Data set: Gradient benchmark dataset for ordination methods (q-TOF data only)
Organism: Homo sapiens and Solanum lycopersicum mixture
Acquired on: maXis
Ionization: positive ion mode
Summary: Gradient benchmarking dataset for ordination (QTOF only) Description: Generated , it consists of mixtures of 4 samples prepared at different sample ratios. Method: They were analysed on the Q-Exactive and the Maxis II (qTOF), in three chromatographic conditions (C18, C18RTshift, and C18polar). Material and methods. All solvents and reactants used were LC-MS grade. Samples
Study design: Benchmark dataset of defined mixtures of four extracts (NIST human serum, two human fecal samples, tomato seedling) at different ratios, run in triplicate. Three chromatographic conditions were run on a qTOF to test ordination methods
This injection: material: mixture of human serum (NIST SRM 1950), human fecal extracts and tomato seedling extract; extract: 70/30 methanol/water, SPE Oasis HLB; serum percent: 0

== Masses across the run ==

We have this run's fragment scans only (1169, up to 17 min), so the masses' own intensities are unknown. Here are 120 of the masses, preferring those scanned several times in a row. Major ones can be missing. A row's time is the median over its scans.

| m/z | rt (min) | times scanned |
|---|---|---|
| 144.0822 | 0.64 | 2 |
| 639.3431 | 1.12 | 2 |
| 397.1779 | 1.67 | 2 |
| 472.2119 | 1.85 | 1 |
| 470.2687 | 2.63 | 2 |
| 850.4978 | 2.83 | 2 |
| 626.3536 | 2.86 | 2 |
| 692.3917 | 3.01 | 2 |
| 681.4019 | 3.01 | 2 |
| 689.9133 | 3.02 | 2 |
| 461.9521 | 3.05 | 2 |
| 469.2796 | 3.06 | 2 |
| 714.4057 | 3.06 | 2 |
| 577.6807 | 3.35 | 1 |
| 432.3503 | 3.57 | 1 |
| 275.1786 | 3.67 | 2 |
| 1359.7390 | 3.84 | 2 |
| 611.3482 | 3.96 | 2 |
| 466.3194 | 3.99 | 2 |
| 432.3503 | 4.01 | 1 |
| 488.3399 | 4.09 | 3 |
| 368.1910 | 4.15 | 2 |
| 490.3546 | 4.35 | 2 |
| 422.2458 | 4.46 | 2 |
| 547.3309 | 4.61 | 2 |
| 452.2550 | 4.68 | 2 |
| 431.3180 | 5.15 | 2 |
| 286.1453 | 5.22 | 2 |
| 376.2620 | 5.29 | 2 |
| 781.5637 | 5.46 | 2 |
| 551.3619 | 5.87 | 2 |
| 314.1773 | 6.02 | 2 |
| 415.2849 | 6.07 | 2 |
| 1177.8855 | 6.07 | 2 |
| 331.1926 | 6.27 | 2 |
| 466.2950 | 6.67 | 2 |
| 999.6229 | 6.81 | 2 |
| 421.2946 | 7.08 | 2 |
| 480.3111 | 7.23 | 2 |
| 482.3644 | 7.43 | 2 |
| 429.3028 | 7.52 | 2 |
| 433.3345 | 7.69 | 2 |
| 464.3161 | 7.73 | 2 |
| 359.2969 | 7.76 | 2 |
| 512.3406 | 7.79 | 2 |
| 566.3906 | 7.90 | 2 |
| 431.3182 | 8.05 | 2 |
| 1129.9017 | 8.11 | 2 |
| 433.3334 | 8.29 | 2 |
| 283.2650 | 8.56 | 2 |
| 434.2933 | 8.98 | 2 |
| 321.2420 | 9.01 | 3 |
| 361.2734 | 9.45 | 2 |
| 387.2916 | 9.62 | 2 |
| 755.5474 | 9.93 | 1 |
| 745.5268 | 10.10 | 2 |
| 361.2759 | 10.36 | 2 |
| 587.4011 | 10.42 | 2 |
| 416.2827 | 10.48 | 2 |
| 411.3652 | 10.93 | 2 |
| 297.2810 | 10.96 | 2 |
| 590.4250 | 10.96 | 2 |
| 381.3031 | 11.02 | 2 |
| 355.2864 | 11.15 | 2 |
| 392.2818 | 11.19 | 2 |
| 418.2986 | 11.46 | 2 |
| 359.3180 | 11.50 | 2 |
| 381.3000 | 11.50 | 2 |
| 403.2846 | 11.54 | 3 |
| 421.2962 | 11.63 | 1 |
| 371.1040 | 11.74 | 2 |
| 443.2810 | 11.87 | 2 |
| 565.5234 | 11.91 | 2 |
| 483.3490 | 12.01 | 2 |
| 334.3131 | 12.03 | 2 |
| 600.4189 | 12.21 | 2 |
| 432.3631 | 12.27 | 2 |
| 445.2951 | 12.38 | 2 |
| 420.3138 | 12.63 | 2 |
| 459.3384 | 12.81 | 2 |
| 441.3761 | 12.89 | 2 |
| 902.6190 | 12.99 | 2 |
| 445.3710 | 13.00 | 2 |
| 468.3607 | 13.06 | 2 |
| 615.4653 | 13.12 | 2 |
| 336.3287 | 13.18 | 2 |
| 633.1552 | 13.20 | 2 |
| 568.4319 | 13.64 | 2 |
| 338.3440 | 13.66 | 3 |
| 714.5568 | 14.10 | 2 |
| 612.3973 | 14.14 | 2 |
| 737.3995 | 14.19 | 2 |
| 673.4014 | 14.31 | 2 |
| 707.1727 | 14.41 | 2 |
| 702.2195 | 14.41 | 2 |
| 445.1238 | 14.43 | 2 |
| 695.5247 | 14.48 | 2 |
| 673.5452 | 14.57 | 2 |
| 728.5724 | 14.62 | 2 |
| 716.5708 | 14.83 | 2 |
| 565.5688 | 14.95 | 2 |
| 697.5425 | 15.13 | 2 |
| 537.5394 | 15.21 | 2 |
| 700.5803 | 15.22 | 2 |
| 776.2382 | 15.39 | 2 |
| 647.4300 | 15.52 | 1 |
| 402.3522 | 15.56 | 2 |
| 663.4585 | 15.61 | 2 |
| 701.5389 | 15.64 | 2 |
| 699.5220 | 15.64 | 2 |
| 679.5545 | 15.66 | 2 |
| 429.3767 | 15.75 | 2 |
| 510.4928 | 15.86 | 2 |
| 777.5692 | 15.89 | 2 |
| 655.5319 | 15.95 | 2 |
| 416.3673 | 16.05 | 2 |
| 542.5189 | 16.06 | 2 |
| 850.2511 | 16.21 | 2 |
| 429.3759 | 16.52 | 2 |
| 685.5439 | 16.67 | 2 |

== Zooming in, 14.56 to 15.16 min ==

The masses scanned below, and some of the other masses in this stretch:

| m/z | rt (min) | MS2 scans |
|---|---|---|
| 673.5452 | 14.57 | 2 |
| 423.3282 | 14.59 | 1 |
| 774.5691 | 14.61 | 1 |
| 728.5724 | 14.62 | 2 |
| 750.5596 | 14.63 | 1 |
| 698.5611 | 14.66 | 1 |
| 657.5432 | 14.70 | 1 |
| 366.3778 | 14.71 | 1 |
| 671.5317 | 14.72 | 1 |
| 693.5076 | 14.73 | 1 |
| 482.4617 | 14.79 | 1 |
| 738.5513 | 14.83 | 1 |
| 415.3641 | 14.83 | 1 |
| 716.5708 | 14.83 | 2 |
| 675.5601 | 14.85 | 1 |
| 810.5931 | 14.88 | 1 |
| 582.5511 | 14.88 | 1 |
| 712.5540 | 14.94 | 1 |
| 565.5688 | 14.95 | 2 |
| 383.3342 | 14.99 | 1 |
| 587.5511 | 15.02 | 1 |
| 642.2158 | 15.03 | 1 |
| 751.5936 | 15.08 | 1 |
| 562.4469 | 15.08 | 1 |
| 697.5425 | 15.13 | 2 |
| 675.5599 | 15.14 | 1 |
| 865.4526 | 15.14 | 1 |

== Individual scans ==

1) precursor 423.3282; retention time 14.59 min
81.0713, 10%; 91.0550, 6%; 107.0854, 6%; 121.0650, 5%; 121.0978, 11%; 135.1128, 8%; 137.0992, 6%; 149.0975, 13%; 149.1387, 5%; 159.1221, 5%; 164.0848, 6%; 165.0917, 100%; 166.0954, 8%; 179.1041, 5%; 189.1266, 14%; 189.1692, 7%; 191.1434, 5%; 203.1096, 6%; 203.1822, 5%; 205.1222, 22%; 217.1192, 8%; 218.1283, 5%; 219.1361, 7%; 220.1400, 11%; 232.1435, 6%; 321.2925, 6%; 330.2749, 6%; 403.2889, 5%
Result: Composition C29H43O2+; not identified further. Likely class: Prenol lipids.
Peaks:
- 91.0550 C7H7+
- 107.0854 C8H11+
- 121.0650 C8H9O+
- 165.0917 C10H13O2+
- 191.1434 C13H19O+
- 205.1222 C13H17O2+
Chance of each structure:
- Vatiquinone, CC(C)=CCCC(C)=CCCC(C)=CCCC(C)(O)CCC1=C(C)C(=O)C(C)=C(C)C1=O as [M+H-H2O]+ 0.27
- CC(C)=CCCC(C)=CC=CC(C)=CCCC1(C)CCc2c(C)c(O)c(C)c(C)c2O1 as [M+H]+ 0.13
- none of these 0.60

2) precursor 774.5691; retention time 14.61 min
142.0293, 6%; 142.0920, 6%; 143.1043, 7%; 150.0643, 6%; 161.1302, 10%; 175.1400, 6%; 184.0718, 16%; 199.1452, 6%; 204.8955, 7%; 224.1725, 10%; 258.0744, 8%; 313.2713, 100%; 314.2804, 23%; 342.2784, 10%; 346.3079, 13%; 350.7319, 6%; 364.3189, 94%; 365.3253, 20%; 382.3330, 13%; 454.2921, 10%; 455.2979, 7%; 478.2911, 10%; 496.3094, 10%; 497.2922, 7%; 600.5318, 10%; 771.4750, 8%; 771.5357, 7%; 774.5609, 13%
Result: Ion formula probably C42H81NO9P+. This scan alone may not settle the call.

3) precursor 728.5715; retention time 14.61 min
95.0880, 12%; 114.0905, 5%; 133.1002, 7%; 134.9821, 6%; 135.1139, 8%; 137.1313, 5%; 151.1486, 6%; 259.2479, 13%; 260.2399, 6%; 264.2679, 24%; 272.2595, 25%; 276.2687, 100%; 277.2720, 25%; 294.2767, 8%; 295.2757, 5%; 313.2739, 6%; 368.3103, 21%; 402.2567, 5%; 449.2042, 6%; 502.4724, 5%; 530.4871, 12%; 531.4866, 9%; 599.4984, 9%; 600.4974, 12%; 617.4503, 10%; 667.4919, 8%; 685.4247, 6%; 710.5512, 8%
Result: Likely the lipid HexCer 35:2;O3 (C41H77NO9, [M+H]+).
Peaks:
- 114.0905 C6H12NO+
- 151.1486 C11H19+
- 264.2679 C18H34N+
- 272.2595 C16H34NO2+
- 276.2687 C19H34N+
- 313.2739 C19H37O3+
- 530.4871 C39H62+•
- 600.4974 C38H66NO4+

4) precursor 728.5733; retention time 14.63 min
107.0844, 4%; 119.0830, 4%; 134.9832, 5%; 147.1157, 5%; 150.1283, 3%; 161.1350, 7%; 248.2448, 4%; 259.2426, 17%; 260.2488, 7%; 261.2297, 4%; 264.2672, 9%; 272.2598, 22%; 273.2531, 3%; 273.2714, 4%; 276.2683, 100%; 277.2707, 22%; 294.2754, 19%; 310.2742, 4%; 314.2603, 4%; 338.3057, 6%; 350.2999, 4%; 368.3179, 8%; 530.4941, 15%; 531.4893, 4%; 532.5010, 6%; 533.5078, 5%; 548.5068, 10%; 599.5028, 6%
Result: [M+H]+ of HexCer 35:2;O3, C41H77NO9.
Peaks:
- 259.2426 C19H31+
- 272.2598 C16H34NO2+
- 276.2683 C19H34N+
- 310.2742 C19H36NO2+
- 338.3057 C21H40NO2+
- 368.3179 C22H42NO3+
- 530.4941 C35H64NO2+
- 533.5078 C39H65+
- 548.5068 C35H66NO3+
- 599.5028 C39H67O4+

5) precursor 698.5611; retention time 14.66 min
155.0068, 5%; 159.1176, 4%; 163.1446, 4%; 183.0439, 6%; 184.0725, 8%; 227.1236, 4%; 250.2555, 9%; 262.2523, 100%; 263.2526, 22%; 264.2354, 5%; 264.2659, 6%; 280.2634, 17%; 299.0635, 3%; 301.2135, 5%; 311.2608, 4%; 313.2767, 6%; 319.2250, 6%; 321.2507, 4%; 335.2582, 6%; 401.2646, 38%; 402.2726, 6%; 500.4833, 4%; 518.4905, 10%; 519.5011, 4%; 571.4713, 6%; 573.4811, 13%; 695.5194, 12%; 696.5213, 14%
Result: Ion C40H76NO8+, likely [M+H]+ of C40H75NO8; structure open. This scan alone may not settle the call.
Peaks:
- 183.0439 C12H7O2+
- 262.2523 C18H32N+
- 280.2634 C18H34NO+
- 335.2582 C21H35O3+
- 500.4833 C34H62NO+
- 571.4713 C37H63O4+

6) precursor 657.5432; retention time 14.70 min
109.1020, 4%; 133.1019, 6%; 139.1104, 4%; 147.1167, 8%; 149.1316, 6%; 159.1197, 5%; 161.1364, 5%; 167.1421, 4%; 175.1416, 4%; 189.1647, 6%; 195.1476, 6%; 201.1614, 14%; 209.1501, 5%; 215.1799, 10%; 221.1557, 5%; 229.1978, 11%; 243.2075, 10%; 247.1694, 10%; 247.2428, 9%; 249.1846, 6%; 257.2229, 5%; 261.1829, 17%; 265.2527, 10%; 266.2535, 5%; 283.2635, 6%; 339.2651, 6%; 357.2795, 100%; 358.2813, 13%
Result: By mass alone: 147.1167 C11H15+, 133.1019 C10H13+.

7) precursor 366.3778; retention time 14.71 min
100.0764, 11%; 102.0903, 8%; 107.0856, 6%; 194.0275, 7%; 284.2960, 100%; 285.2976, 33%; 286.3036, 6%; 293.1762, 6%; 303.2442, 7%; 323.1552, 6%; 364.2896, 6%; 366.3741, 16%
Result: [M+H]+ of C24H47NO; a weak lead is N-cyclohexyloctadecanamide, CCCCCCCCCCCCCCCCCC(=O)NC1CCCCC1 or something close to it.
Peaks:
- 100.0764 C5H10NO+
- 107.0856 C8H11+
- 284.2960 C18H38NO+ (loss of C6H10)
- 366.3741 C24H48NO+ (precursor)

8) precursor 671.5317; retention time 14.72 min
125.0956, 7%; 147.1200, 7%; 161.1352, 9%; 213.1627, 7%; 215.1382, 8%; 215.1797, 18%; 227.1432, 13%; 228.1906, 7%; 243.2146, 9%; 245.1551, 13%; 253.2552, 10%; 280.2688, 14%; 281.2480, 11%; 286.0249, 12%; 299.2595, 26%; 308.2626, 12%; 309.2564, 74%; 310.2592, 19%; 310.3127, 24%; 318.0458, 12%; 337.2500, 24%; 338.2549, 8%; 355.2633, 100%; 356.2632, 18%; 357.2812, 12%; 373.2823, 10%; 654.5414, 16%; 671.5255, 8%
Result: Ion C42H71O6+, likely [M+H]+ of C42H70O6; structure open.
Peaks:
- 125.0956 C8H13O+
- 215.1797 C16H23+
- 227.1432 C16H19O+
- 245.1551 C16H21O2+
- 281.2480 C18H33O2+
- 299.2595 C18H35O3+
- 309.2564 C23H33+
- 355.2633 C24H35O2+
- 671.5255 C42H71O6+ (precursor)

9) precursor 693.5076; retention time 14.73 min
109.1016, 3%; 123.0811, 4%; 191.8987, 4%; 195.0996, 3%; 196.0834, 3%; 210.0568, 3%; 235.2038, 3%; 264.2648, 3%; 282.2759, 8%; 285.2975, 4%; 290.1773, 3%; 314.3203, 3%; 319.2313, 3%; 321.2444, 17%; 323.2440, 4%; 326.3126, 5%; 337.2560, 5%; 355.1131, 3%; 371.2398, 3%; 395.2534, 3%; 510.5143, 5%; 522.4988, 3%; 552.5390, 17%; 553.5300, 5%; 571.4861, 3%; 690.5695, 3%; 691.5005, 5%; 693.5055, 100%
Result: Composition C42H70NaO6+; not identified further. This ion alone may not settle the call.

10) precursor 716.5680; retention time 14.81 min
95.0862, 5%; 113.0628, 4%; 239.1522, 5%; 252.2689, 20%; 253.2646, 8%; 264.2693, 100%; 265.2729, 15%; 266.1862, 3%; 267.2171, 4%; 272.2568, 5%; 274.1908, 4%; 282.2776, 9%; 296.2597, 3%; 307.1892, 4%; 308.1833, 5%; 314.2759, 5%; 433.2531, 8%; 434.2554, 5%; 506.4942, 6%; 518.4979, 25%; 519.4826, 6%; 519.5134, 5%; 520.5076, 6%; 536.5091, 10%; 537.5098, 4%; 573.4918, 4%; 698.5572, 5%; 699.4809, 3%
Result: Tentatively the lipid HexCer 34:1;O3 (C40H77NO9, [M+H]+).
Peaks:
- 95.0862 C7H11+
- 252.2689 C17H34N+
- 264.2693 C18H34N+
- 307.1892 C18H27O4+
- 506.4942 C33H64NO2+
- 519.5134 C35H67O2+
- 520.5076 C34H66NO2+
- 698.5572 C40H76NO8+ (loss of H2O)

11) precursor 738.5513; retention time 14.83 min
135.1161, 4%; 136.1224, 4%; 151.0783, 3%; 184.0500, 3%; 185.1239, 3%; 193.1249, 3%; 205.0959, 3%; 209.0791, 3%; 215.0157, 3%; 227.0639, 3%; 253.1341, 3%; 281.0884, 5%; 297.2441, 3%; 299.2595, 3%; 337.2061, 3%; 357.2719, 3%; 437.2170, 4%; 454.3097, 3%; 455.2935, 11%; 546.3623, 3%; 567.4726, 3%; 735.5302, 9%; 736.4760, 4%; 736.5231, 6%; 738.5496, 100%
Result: Comes out with scan 10, and together they fit one molecule, C40H77NO9, as [M+H]+ there and [M+Na]+ here. That would make the ion C40H77NNaO9+.

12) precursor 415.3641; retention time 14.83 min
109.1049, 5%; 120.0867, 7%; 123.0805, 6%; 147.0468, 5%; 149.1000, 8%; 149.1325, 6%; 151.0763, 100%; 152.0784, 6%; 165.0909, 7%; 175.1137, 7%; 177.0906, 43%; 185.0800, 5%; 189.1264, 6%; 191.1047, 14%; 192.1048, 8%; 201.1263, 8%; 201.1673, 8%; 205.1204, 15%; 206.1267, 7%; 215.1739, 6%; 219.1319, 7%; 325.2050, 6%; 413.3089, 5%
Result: By mass alone: 151.0763 C9H11O2+, 149.1325 C11H17+.

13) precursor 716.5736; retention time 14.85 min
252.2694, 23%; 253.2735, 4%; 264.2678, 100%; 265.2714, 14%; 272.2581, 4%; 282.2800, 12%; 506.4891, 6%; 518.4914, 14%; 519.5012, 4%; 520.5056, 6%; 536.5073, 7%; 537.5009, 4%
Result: [M+H]+ of HexCer 34:1;O3, C40H77NO9.
Peaks:
- 252.2694 C17H34N+
- 264.2678 C18H34N+
- 282.2800 C18H36NO+
- 518.4914 C34H64NO2+

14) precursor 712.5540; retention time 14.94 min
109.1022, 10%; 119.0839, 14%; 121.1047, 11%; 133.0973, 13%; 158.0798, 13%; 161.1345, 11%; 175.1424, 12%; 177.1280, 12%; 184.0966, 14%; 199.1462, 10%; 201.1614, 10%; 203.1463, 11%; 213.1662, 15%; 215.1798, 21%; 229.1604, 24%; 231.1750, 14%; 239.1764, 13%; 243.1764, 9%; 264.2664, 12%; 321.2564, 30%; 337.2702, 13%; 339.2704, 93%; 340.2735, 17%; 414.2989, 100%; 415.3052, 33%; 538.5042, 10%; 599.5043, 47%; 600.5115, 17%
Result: [M+H]+ of C44H73NO6; a weak lead is CCCCCC=CCC=CCCCCCCCC(=O)OC1CCC2(C)C(CCC3C2CC(O)C2(C)C(C(C)CCC(=O)NCC(=O)O)CCC32)C1 or something close to it. Likely class: Steroids and steroid derivatives.
Peaks:
- 109.1022 C8H13+
- 177.1280 C12H17O+
- 184.0966 C9H14NO3+
- 215.1798 C16H23+
- 231.1750 C16H23O+
- 321.2564 C24H33+
- 339.2704 C24H35O+
- 414.2989 C26H40NO3+
- 599.5043 C39H67O4+

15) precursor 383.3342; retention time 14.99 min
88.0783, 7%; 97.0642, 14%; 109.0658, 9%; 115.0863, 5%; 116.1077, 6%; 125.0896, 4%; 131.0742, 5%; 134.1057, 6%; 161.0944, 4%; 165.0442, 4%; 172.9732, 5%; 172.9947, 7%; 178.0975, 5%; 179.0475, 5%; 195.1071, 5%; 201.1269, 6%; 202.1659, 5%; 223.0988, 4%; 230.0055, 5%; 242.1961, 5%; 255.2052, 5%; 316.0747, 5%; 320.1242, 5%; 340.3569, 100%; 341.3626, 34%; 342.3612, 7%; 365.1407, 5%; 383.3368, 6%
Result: By mass alone: 116.1077 C6H14NO+, 115.0863 C5H11N2O+.

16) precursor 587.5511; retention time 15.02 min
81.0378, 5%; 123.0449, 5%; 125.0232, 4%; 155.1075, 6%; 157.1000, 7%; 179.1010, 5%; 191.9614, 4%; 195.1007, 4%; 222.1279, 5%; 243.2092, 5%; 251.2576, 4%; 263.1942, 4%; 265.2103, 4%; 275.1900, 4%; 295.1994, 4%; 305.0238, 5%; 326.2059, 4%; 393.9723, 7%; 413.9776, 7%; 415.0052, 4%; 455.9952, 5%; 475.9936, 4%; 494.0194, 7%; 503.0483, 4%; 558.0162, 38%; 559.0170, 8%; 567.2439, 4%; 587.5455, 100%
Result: Composition C36H72N2NaO2+; not identified further. This ion alone may not settle the call.

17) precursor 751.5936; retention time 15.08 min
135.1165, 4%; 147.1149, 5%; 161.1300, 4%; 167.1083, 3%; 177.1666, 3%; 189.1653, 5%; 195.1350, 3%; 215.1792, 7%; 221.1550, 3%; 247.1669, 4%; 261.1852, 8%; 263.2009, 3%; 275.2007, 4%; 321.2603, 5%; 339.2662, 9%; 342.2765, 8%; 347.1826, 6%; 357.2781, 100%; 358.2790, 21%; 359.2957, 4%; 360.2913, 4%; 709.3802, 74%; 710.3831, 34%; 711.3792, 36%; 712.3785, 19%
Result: Ion formula probably C48H79O6+. This scan alone may not settle the call. Much of the strong signal is not assigned to this ion.

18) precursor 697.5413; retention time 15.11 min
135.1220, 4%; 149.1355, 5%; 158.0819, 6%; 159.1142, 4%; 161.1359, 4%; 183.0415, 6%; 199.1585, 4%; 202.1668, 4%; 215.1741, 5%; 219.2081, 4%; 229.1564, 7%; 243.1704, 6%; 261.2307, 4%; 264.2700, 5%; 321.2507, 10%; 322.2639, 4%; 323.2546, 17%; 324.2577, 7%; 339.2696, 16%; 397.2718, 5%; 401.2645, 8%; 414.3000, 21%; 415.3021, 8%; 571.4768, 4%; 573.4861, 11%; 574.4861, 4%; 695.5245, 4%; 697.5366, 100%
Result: Ion C42H74NaO6+, likely [M+Na]+ of C42H74O6; structure open. Likely class: Steroids and steroid derivatives. This ion alone may not settle the call.
Peaks:
- 183.0415 C10H8NaO2+
- 229.1564 C14H22NaO+
- 323.2546 C18H36NaO3+
- 339.2696 C24H35O+
- 397.2718 C24H38NaO3+
- 401.2645 C23H38NaO4+
- 697.5366 C42H74NaO6+ (precursor)

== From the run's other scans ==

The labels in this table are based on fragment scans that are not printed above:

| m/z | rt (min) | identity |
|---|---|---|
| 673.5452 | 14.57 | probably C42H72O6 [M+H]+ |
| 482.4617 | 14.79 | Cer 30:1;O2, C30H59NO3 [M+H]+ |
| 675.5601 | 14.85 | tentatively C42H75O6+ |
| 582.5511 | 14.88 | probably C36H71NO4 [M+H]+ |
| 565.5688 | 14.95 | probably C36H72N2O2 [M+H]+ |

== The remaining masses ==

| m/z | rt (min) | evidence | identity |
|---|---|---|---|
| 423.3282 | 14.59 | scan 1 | C29H43O2+ |
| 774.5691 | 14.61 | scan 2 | tentatively C42H81NO9P+ |
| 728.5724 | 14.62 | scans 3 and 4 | likely HexCer 35:2;O3, C41H77NO9 [M+H]+ |
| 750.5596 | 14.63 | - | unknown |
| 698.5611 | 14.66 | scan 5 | probably C40H75NO8 [M+H]+ |
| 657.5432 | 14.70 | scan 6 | unknown |
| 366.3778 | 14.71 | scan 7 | tentatively N-cyclohexyloctadecanamide or an isomer, C24H47NO [M+H]+, usually a lab contaminant |
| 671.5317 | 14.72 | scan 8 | probably C42H70O6 [M+H]+ |
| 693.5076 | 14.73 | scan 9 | probably C42H70NaO6+ |
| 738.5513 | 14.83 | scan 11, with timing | probably [M+Na]+ of the molecule that gives 716.5708 (HexCer 34:1;O3) |
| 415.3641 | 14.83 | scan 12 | unknown |
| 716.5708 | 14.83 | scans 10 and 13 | HexCer 34:1;O3, C40H77NO9 [M+H]+ |
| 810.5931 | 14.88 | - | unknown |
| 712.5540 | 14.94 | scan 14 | tentatively CCCCCC=CCC=CCCCCCCCC(=O)OC1CCC2(C)C(CCC3C2CC(O)C2(C)C(C(C)CCC(=O)NCC(=O)O)CCC32)C1 or an isomer, C44H73NO6 [M+H]+ |
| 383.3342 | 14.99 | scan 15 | unknown |
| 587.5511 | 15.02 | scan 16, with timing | probably [M+Na]+ of the molecule that gives 565.5688 (C36H72N2O2) |
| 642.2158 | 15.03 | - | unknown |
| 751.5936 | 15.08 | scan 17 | tentatively C48H79O6+ (the spectrum may be mixed) |
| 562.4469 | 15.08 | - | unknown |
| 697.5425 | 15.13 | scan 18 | probably C42H74O6 [M+Na]+ |
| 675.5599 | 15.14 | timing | probably [M+H]+ of the molecule that gives 697.5425 (C42H74O6) |
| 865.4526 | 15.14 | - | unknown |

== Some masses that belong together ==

- At 14.83 min, 2 masses probably come from one molecule, HexCer 34:1;O3 (C40H77NO9): 716.5708 [M+H]+ and 738.5513 [M+Na]+.
- At 14.95 min, 2 masses probably come from one molecule, C36H72N2O2: 565.5688 [M+H]+ and 587.5511 [M+Na]+.
- At 15.13 min, 2 masses probably come from one molecule, C42H74O6: 697.5425 [M+Na]+ and 675.5599 [M+H]+.